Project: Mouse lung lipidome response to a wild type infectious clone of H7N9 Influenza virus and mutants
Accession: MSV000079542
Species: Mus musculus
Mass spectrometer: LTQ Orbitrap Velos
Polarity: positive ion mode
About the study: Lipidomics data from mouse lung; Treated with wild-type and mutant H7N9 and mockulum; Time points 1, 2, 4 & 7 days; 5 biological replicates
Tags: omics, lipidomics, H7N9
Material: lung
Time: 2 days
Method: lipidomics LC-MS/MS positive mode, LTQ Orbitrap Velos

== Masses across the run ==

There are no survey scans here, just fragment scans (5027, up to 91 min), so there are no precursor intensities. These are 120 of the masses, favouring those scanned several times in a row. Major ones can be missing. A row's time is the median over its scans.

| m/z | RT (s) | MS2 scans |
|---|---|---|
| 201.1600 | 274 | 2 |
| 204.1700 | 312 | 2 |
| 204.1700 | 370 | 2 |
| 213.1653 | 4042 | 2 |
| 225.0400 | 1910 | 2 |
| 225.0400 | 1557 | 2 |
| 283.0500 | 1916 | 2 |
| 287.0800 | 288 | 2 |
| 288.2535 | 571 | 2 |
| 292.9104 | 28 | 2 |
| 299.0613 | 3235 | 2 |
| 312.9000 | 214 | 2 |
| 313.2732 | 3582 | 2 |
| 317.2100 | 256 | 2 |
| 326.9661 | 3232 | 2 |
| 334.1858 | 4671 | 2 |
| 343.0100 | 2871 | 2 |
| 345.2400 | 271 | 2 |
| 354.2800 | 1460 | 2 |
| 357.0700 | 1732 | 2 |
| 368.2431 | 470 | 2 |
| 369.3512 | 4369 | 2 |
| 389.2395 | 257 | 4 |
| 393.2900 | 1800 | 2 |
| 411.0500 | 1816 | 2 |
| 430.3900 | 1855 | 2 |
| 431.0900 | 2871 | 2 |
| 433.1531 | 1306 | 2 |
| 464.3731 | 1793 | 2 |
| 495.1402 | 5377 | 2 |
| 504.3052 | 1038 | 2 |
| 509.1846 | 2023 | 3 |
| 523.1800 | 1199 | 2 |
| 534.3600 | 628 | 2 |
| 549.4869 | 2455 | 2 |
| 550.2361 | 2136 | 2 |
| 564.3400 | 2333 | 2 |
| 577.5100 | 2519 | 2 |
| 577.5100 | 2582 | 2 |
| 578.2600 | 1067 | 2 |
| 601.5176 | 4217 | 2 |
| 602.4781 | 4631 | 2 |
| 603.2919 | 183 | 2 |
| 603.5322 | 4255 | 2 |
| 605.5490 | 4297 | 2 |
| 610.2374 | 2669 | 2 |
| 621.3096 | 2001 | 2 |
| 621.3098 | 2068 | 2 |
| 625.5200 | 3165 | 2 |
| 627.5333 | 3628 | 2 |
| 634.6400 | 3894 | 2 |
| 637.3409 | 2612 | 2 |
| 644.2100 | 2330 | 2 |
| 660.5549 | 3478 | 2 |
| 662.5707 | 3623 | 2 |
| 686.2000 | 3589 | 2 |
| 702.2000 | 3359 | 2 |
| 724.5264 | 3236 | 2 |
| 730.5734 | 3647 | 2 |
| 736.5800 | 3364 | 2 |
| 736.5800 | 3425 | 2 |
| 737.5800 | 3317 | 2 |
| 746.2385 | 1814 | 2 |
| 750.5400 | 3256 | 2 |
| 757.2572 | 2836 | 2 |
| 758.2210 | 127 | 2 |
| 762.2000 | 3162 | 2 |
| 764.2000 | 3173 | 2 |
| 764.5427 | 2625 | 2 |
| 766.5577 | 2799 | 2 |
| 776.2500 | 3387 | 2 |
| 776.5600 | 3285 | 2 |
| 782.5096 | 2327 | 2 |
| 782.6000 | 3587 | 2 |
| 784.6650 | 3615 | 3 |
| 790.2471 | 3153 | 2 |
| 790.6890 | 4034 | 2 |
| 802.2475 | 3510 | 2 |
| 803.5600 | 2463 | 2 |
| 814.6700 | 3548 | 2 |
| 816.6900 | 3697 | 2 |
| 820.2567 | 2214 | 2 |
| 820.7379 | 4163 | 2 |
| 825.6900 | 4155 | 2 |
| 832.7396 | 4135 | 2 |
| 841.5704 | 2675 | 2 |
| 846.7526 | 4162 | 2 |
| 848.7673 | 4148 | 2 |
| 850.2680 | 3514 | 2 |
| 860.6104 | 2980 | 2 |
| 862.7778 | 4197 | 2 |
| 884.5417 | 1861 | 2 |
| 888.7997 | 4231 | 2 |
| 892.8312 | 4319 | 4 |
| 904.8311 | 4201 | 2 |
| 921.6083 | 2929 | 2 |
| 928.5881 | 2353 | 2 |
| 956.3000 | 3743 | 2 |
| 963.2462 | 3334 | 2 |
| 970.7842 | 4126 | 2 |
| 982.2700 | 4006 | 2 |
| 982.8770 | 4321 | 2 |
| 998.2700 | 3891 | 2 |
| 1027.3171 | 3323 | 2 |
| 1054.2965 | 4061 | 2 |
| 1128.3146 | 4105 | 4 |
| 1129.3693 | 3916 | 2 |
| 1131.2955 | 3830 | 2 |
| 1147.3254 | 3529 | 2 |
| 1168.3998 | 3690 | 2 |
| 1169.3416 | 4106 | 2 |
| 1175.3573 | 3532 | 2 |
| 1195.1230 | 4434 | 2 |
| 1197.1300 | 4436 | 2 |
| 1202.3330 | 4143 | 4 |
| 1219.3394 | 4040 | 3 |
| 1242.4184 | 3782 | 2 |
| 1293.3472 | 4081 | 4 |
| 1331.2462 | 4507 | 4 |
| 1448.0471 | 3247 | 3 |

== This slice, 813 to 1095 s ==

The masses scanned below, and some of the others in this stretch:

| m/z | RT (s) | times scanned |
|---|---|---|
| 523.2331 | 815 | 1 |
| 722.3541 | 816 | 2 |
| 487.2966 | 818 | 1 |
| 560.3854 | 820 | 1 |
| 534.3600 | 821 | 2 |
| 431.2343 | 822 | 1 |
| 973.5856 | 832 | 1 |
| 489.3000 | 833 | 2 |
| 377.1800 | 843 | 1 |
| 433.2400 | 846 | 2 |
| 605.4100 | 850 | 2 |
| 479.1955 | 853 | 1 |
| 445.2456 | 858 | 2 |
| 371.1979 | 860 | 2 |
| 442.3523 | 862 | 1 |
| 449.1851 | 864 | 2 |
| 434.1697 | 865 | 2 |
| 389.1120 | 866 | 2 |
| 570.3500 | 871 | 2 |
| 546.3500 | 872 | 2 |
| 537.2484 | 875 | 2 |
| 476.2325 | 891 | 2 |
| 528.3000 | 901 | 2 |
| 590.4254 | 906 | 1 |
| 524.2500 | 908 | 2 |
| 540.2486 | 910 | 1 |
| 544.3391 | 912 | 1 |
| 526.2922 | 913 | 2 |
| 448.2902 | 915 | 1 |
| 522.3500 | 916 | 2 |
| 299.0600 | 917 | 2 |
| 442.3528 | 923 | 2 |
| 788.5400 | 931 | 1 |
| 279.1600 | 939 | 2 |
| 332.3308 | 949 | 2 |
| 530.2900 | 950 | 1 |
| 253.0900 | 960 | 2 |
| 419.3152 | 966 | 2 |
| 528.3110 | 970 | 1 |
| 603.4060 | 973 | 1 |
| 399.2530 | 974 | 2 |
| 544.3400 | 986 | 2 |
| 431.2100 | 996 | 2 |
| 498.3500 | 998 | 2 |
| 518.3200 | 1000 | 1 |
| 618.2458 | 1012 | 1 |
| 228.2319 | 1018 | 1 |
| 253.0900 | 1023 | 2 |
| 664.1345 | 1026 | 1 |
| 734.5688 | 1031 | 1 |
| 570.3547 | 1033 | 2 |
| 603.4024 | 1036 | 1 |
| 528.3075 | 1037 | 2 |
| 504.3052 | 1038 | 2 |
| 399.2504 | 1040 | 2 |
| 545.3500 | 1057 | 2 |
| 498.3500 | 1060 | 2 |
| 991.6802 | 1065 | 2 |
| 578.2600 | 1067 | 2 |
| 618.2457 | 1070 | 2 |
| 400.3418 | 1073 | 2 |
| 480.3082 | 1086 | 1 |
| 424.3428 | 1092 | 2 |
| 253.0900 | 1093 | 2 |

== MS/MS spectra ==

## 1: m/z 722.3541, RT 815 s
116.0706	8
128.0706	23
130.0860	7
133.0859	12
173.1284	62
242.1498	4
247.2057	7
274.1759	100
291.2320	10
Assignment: By mass alone: 173.1284 C8H17N2O2+, 133.0859 C6H13O3+, 128.0706 C6H10NO2+, 116.0706 C5H10NO2+.

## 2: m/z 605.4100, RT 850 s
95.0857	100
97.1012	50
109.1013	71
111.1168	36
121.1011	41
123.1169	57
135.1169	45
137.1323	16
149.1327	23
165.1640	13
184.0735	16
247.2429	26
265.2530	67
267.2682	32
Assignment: By mass alone: 165.1640 C12H21+, 149.1327 C11H17+, 137.1323 C10H17+, 135.1169 C10H15+, 123.1169 C9H15+, 121.1011 C9H13+, 111.1168 C8H15+, 109.1013 C8H13+, 97.1012 C7H13+, 95.0857 C7H11+.

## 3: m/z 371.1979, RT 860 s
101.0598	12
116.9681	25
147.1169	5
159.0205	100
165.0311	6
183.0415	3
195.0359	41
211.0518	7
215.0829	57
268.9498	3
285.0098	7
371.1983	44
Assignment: Reads as metal adduct ion.

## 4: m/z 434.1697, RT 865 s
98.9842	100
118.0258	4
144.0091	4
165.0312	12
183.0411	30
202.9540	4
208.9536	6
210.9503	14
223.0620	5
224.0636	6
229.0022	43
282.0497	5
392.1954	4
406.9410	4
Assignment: Reads as siloxane background ion. A better scan would help confirm this.

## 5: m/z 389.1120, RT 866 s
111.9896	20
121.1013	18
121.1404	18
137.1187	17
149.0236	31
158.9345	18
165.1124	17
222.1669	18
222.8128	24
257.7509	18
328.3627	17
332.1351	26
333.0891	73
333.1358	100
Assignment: By mass alone: 165.1124 C7H17O4+, 121.1013 C9H13+.

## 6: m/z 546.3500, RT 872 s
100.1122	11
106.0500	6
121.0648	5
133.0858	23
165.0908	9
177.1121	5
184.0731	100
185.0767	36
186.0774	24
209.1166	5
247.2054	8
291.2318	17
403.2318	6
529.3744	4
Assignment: By mass alone: 133.0858 C6H13O3+, 106.0500 C3H8NO3+, 100.1122 C6H14N+. Often a marker: 133.0858 (polyethylene glycol unit); isomers are possible.

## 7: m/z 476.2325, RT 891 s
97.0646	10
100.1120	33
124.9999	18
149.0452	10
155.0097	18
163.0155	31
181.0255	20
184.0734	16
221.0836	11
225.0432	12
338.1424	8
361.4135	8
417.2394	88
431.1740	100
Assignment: By mass alone: 100.1120 C6H14N+, 97.0646 C6H9O+.

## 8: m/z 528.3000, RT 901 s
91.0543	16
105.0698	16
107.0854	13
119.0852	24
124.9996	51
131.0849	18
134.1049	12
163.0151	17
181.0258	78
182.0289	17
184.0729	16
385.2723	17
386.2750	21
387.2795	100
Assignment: By mass alone: 131.0849 C10H11+, 119.0852 C9H11+, 107.0854 C8H11+, 105.0698 C8H9+, 91.0543 C7H7+. Often a marker: 91.0543 (benzyl or tropylium); isomers are possible.

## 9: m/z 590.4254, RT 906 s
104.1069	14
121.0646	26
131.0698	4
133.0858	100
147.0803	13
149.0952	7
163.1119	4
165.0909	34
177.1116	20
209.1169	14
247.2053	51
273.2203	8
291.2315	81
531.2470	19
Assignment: [M+NH4]+ of C31H56O9; a weak lead is CCCCCCCCCc1ccc(OCCOCCOCCOCCOCCOCCOCCOCCO)cc1 or something close to it. Likely class: Phenol ethers.
Assigned peaks:
  121.0646 C8H9O+
  131.0698 C6H11O3+
  147.0803 C10H11O+
  149.0952 C10H13O+
  163.1119 C11H15O+
  165.0909 C10H13O2+
  209.1169 C12H17O3+
  247.2053 C17H27O+
  273.2203 C19H29O+
  291.2315 C19H31O2+
Ranked candidates for C31H56O9 [M+NH4]+:
  CCCCCCCCCc1ccc(OCCOCCOCCOCCOCCOCCOCCOCCO)cc1 (24%)
  CCCCCCC(C)(C)c1ccc(OCCOCCOCCOCCOCCOCCOCCOCCO)cc1 (8%)
  CCCCC(CCCC)c1ccc(OCCOCCOCCOCCOCCOCCOCCOCCO)cc1 (4%)
  CCC(C)CCC(CC)c1ccc(OCCOCCOCCOCCOCCOCCOCCOCCO)cc1 (4%)
  none of these (60%)

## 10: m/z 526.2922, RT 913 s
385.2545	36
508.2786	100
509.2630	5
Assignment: The ion is C27H45NO7P+. A better scan would help confirm this.

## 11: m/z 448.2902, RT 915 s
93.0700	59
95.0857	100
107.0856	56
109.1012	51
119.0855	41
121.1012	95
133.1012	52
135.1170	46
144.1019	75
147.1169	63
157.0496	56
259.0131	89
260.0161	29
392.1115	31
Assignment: Tentative composition C22H42NO8+.
Assigned peaks:
  93.0700 C7H9+
  95.0857 C7H11+
  107.0856 C8H11+
  109.1012 C8H13+
  119.0855 C9H11+
  121.1012 C9H13+
  133.1012 C10H13+
  135.1170 C10H15+
  144.1019 C7H14NO2+
  147.1169 C11H15+
  157.0496 C7H9O4+

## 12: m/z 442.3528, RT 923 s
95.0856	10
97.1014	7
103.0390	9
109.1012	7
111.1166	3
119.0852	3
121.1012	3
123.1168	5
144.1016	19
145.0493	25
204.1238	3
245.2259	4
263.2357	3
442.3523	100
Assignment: Tentative composition C25H48NO5+.
Assigned peaks:
  95.0856 C7H11+
  97.1014 C7H13+
  103.0390 C4H7O3+
  109.1012 C8H13+
  111.1166 C8H15+
  119.0852 C9H11+
  121.1012 C9H13+
  123.1168 C9H15+
  144.1016 C7H14NO2+
  145.0493 C6H9O4+
  204.1238 C9H18NO4+
  442.3523 C25H48NO5+ precursor

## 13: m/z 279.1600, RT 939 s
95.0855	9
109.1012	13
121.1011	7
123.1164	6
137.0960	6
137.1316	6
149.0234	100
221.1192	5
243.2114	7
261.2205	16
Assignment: C16H23O4+; most likely C16H22O4 as [M+H]+. No structure assigned.
Assigned peaks:
  95.0855 C7H11+
  109.1012 C8H13+
  121.1011 C9H13+
  123.1164 C9H15+
  137.0960 C9H13O+
  137.1316 C10H17+
  149.0234 C8H5O3+

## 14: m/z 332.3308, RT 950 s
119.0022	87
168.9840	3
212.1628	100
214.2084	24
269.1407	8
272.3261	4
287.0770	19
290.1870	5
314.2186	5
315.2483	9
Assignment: The ion is C23H42N+. A better scan would help confirm this. Much of the strong signal is not assigned to this ion.

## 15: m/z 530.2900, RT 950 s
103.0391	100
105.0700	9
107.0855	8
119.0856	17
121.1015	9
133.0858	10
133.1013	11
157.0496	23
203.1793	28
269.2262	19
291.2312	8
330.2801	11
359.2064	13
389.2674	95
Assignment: C26H45NO8P+; most likely C26H44NO8P as [M+H]+. No structure assigned. Likely class: Glycerophospholipids.
Assigned peaks:
  103.0391 C4H7O3+
  105.0700 C8H9+
  107.0855 C8H11+
  119.0856 C9H11+
  121.1015 C9H13+
  133.0858 C6H13O3+
  133.1013 C10H13+
  157.0496 C7H9O4+
  203.1793 C15H23+
  269.2262 C20H29+
  291.2312 C19H31O2+
  330.2801 C22H36NO+
  389.2674 C24H37O4+
Ranked candidates for C26H44NO8P [M+H]+:
  CCCCCC=CCC=CCC=CCC=CCCCC(=O)OCC(COP(=O)(O)OCCN)OC=O (in silico) (7%)
  CCCCCC=CCC=CCC=CCC=CCCCC(=O)OC(COC=O)COP(=O)(O)OCCN (in silico) (6%)
  none of these (87%)

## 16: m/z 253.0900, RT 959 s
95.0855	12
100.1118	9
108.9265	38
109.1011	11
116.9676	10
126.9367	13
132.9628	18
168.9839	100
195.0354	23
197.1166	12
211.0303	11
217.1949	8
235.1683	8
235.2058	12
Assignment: By mass alone: 109.1011 C8H13+, 95.0855 C7H11+.

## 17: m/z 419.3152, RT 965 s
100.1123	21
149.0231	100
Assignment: Tentative composition C26H43O4+. A better scan would help confirm this.
Assigned peaks:
  149.0231 C8H5O3+

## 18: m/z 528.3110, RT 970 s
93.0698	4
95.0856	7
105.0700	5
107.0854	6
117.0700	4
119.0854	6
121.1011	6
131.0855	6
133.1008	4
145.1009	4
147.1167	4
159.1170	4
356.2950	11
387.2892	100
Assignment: Likely the lipid LPE 22:5 (C27H46NO7P, [M+H]+).
Assigned peaks:
  93.0698 C7H9+
  95.0856 C7H11+
  105.0700 C8H9+
  107.0854 C8H11+
  117.0700 C9H9+
  119.0854 C9H11+
  121.1011 C9H13+
  131.0855 C10H11+
  145.1009 C11H13+
  147.1167 C11H15+
  159.1170 C12H15+
  356.2950 C24H38NO+
  387.2892 C25H39O3+

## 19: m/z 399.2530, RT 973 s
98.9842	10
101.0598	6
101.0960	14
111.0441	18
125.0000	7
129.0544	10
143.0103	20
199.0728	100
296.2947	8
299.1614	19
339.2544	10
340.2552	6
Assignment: By mass alone: 129.0544 C6H9O3+, 111.0441 C6H7O2+, 101.0960 C6H13O+, 101.0598 C5H9O2+.

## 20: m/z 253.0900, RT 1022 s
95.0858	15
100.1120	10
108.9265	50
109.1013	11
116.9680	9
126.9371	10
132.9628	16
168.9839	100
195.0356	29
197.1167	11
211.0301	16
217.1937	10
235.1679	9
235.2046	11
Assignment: By mass alone: 109.1013 C8H13+, 95.0858 C7H11+.

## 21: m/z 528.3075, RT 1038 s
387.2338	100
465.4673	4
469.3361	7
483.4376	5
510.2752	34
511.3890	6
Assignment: The ion is C27H47NO7P+. A better scan would help confirm this. Much of the strong signal is not assigned to this ion.

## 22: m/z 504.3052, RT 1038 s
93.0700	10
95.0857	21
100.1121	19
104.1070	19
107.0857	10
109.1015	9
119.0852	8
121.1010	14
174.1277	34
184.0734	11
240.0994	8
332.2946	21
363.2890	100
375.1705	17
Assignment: Formula only (level 4): ion C25H47NO7P+; adduct uncertain.
Assigned peaks:
  93.0700 C7H9+
  95.0857 C7H11+
  100.1121 C6H14N+
  104.1070 C5H14NO+
  107.0857 C8H11+
  109.1015 C8H13+
  119.0852 C9H11+
  121.1010 C9H13+
  174.1277 C12H16N+
  184.0734 C5H15NO4P+
  240.0994 C8H19NO5P+
  332.2946 C22H38NO+
  363.2890 C23H39O3+

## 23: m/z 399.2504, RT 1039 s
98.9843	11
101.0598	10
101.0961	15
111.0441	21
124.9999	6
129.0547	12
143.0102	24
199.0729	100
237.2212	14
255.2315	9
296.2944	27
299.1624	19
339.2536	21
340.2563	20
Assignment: [M+H]+ of C18H39O7P; probably Tri(butoxyethyl)phosphate, CCCCOCCOP(=O)(OCCOCCCC)OCCOCCCC or a near isomer. Likely class: Organic phosphoric acids and derivatives.
Assigned peaks:
  98.9843 H4O4P+
  101.0598 C5H9O2+
  101.0961 C6H13O+
  111.0441 C6H7O2+
  124.9999 C2H6O4P+
  129.0547 C6H9O3+
  143.0102 C2H8O5P+
  199.0729 C6H16O5P+
  237.2212 C16H29O+
  255.2315 C16H31O2+
  299.1624 C12H28O6P+
Ranked candidates for C18H39O7P [M+H]+:
  Tri(butoxyethyl)phosphate, CCCCOCCOP(=O)(OCCOCCCC)OCCOCCCC (43%)
  none of these (57%)

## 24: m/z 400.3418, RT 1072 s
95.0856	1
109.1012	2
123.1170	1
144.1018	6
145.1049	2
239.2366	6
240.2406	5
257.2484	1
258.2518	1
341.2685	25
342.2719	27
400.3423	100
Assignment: The ion is C23H46NO4+.
Assigned peaks:
  95.0856 C7H11+
  109.1012 C8H13+
  123.1170 C9H15+
  144.1018 C7H14NO2+
  239.2366 C16H31O+
  257.2484 C16H33O2+
  341.2685 C20H37O4+ (loss of C3H9N)
  400.3423 C23H46NO4+ precursor

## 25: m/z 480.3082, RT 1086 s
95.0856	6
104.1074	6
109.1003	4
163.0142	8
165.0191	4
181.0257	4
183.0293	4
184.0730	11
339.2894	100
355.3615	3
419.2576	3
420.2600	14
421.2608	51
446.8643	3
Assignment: The ion is C23H47NO7P+. Likely class: Glycerophospholipids.
Assigned peaks:
  95.0856 C7H11+
  104.1074 C5H14NO+
  165.0191 C8H5O4+
  181.0257 C5H10O5P+
  184.0730 C5H15NO4P+
  339.2894 C21H39O3+

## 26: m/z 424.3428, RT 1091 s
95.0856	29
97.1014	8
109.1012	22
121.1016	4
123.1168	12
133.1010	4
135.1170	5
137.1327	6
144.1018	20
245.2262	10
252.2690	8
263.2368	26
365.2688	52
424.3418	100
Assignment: Tentative composition C25H46NO4+. Likely class: Fatty Acyls.
Assigned peaks:
  95.0856 C7H11+
  97.1014 C7H13+
  109.1012 C8H13+
  121.1016 C9H13+
  123.1168 C9H15+
  133.1010 C10H13+
  135.1170 C10H15+
  137.1327 C10H17+
  144.1018 C7H14NO2+
  245.2262 C18H29+
  252.2690 C17H34N+
  263.2368 C18H31O+
  365.2688 C22H37O4+ (loss of C3H9N)
  424.3418 C25H46NO4+ precursor

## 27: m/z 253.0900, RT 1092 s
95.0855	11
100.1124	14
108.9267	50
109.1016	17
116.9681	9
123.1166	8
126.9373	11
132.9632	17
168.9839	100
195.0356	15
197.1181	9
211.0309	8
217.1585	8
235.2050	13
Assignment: By mass alone: 123.1166 C9H15+, 109.1016 C8H13+, 95.0855 C7H11+.

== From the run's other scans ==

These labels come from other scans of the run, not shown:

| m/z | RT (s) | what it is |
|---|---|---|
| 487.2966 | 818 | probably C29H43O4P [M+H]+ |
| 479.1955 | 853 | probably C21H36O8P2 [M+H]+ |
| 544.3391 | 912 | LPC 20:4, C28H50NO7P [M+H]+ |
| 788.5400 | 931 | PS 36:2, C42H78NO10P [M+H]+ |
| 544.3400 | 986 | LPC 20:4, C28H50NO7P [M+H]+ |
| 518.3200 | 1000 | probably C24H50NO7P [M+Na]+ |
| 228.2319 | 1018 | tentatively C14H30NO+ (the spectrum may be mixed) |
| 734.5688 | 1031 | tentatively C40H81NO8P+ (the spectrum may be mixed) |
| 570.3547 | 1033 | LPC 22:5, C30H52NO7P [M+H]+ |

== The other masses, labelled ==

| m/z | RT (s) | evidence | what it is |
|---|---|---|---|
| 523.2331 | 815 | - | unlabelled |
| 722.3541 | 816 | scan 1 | unlabelled |
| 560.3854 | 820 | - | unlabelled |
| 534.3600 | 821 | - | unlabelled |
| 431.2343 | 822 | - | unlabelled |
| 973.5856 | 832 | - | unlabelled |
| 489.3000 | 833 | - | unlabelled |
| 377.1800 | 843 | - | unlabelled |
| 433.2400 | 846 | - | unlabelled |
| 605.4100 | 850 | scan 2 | unlabelled |
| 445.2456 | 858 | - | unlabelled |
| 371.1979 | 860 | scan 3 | probably a metal adduct ion |
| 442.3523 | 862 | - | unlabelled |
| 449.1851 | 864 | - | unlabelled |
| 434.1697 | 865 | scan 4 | probably a siloxane background ion |
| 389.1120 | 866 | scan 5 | unlabelled |
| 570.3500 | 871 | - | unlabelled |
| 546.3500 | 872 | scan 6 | unlabelled |
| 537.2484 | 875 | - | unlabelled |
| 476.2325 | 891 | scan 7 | unlabelled |
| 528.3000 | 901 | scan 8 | unlabelled |
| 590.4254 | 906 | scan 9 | tentatively CCCCCCCCCc1ccc(OCCOCCOCCOCCOCCOCCOCCOCCO)cc1 or an isomer, C31H56O9 [M+NH4]+, usually a lab contaminant |
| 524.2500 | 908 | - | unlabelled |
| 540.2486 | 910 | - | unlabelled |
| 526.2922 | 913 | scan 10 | probably C27H45NO7P+ |
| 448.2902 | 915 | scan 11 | tentatively C22H42NO8+ |
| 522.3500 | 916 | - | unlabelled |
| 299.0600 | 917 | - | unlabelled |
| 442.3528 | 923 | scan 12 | tentatively C25H48NO5+ |
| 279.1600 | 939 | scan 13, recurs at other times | probably C16H22O4 [M+H]+ (perhaps background, or a peak's tail) |
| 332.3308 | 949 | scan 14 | probably C23H42N+ (the spectrum may be mixed) |
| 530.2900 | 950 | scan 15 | probably C26H44NO8P [M+H]+ |
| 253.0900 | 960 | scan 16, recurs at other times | unlabelled (perhaps background, or a peak's tail) |
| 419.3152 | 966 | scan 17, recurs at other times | tentatively C26H43O4+ (perhaps background, or a peak's tail) |
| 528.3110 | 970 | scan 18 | likely LPE 22:5, C27H46NO7P [M+H]+ |
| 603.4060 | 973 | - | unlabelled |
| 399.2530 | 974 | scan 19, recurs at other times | unlabelled (perhaps background, or a peak's tail) |
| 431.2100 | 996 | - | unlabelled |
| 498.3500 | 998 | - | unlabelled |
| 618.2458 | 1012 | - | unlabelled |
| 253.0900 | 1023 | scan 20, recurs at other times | unlabelled (perhaps background, or a peak's tail) |
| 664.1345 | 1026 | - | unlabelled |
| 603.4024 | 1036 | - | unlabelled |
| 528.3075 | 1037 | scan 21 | probably C27H47NO7P+ (the spectrum may be mixed) |
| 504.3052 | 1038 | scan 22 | C25H47NO7P+ |
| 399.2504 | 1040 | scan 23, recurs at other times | likely Tri(butoxyethyl)phosphate or an isomer, C18H39O7P [M+H]+, usually a lab contaminant (perhaps background, or a peak's tail) |
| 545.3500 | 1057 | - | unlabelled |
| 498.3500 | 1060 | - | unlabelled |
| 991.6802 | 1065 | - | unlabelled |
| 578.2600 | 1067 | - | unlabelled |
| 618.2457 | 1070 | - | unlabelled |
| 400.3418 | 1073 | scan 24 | C23H46NO4+ |
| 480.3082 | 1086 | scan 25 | C23H47NO7P+ |
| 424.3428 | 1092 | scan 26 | tentatively C25H46NO4+ |
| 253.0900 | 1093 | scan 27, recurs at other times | unlabelled (perhaps background, or a peak's tail) |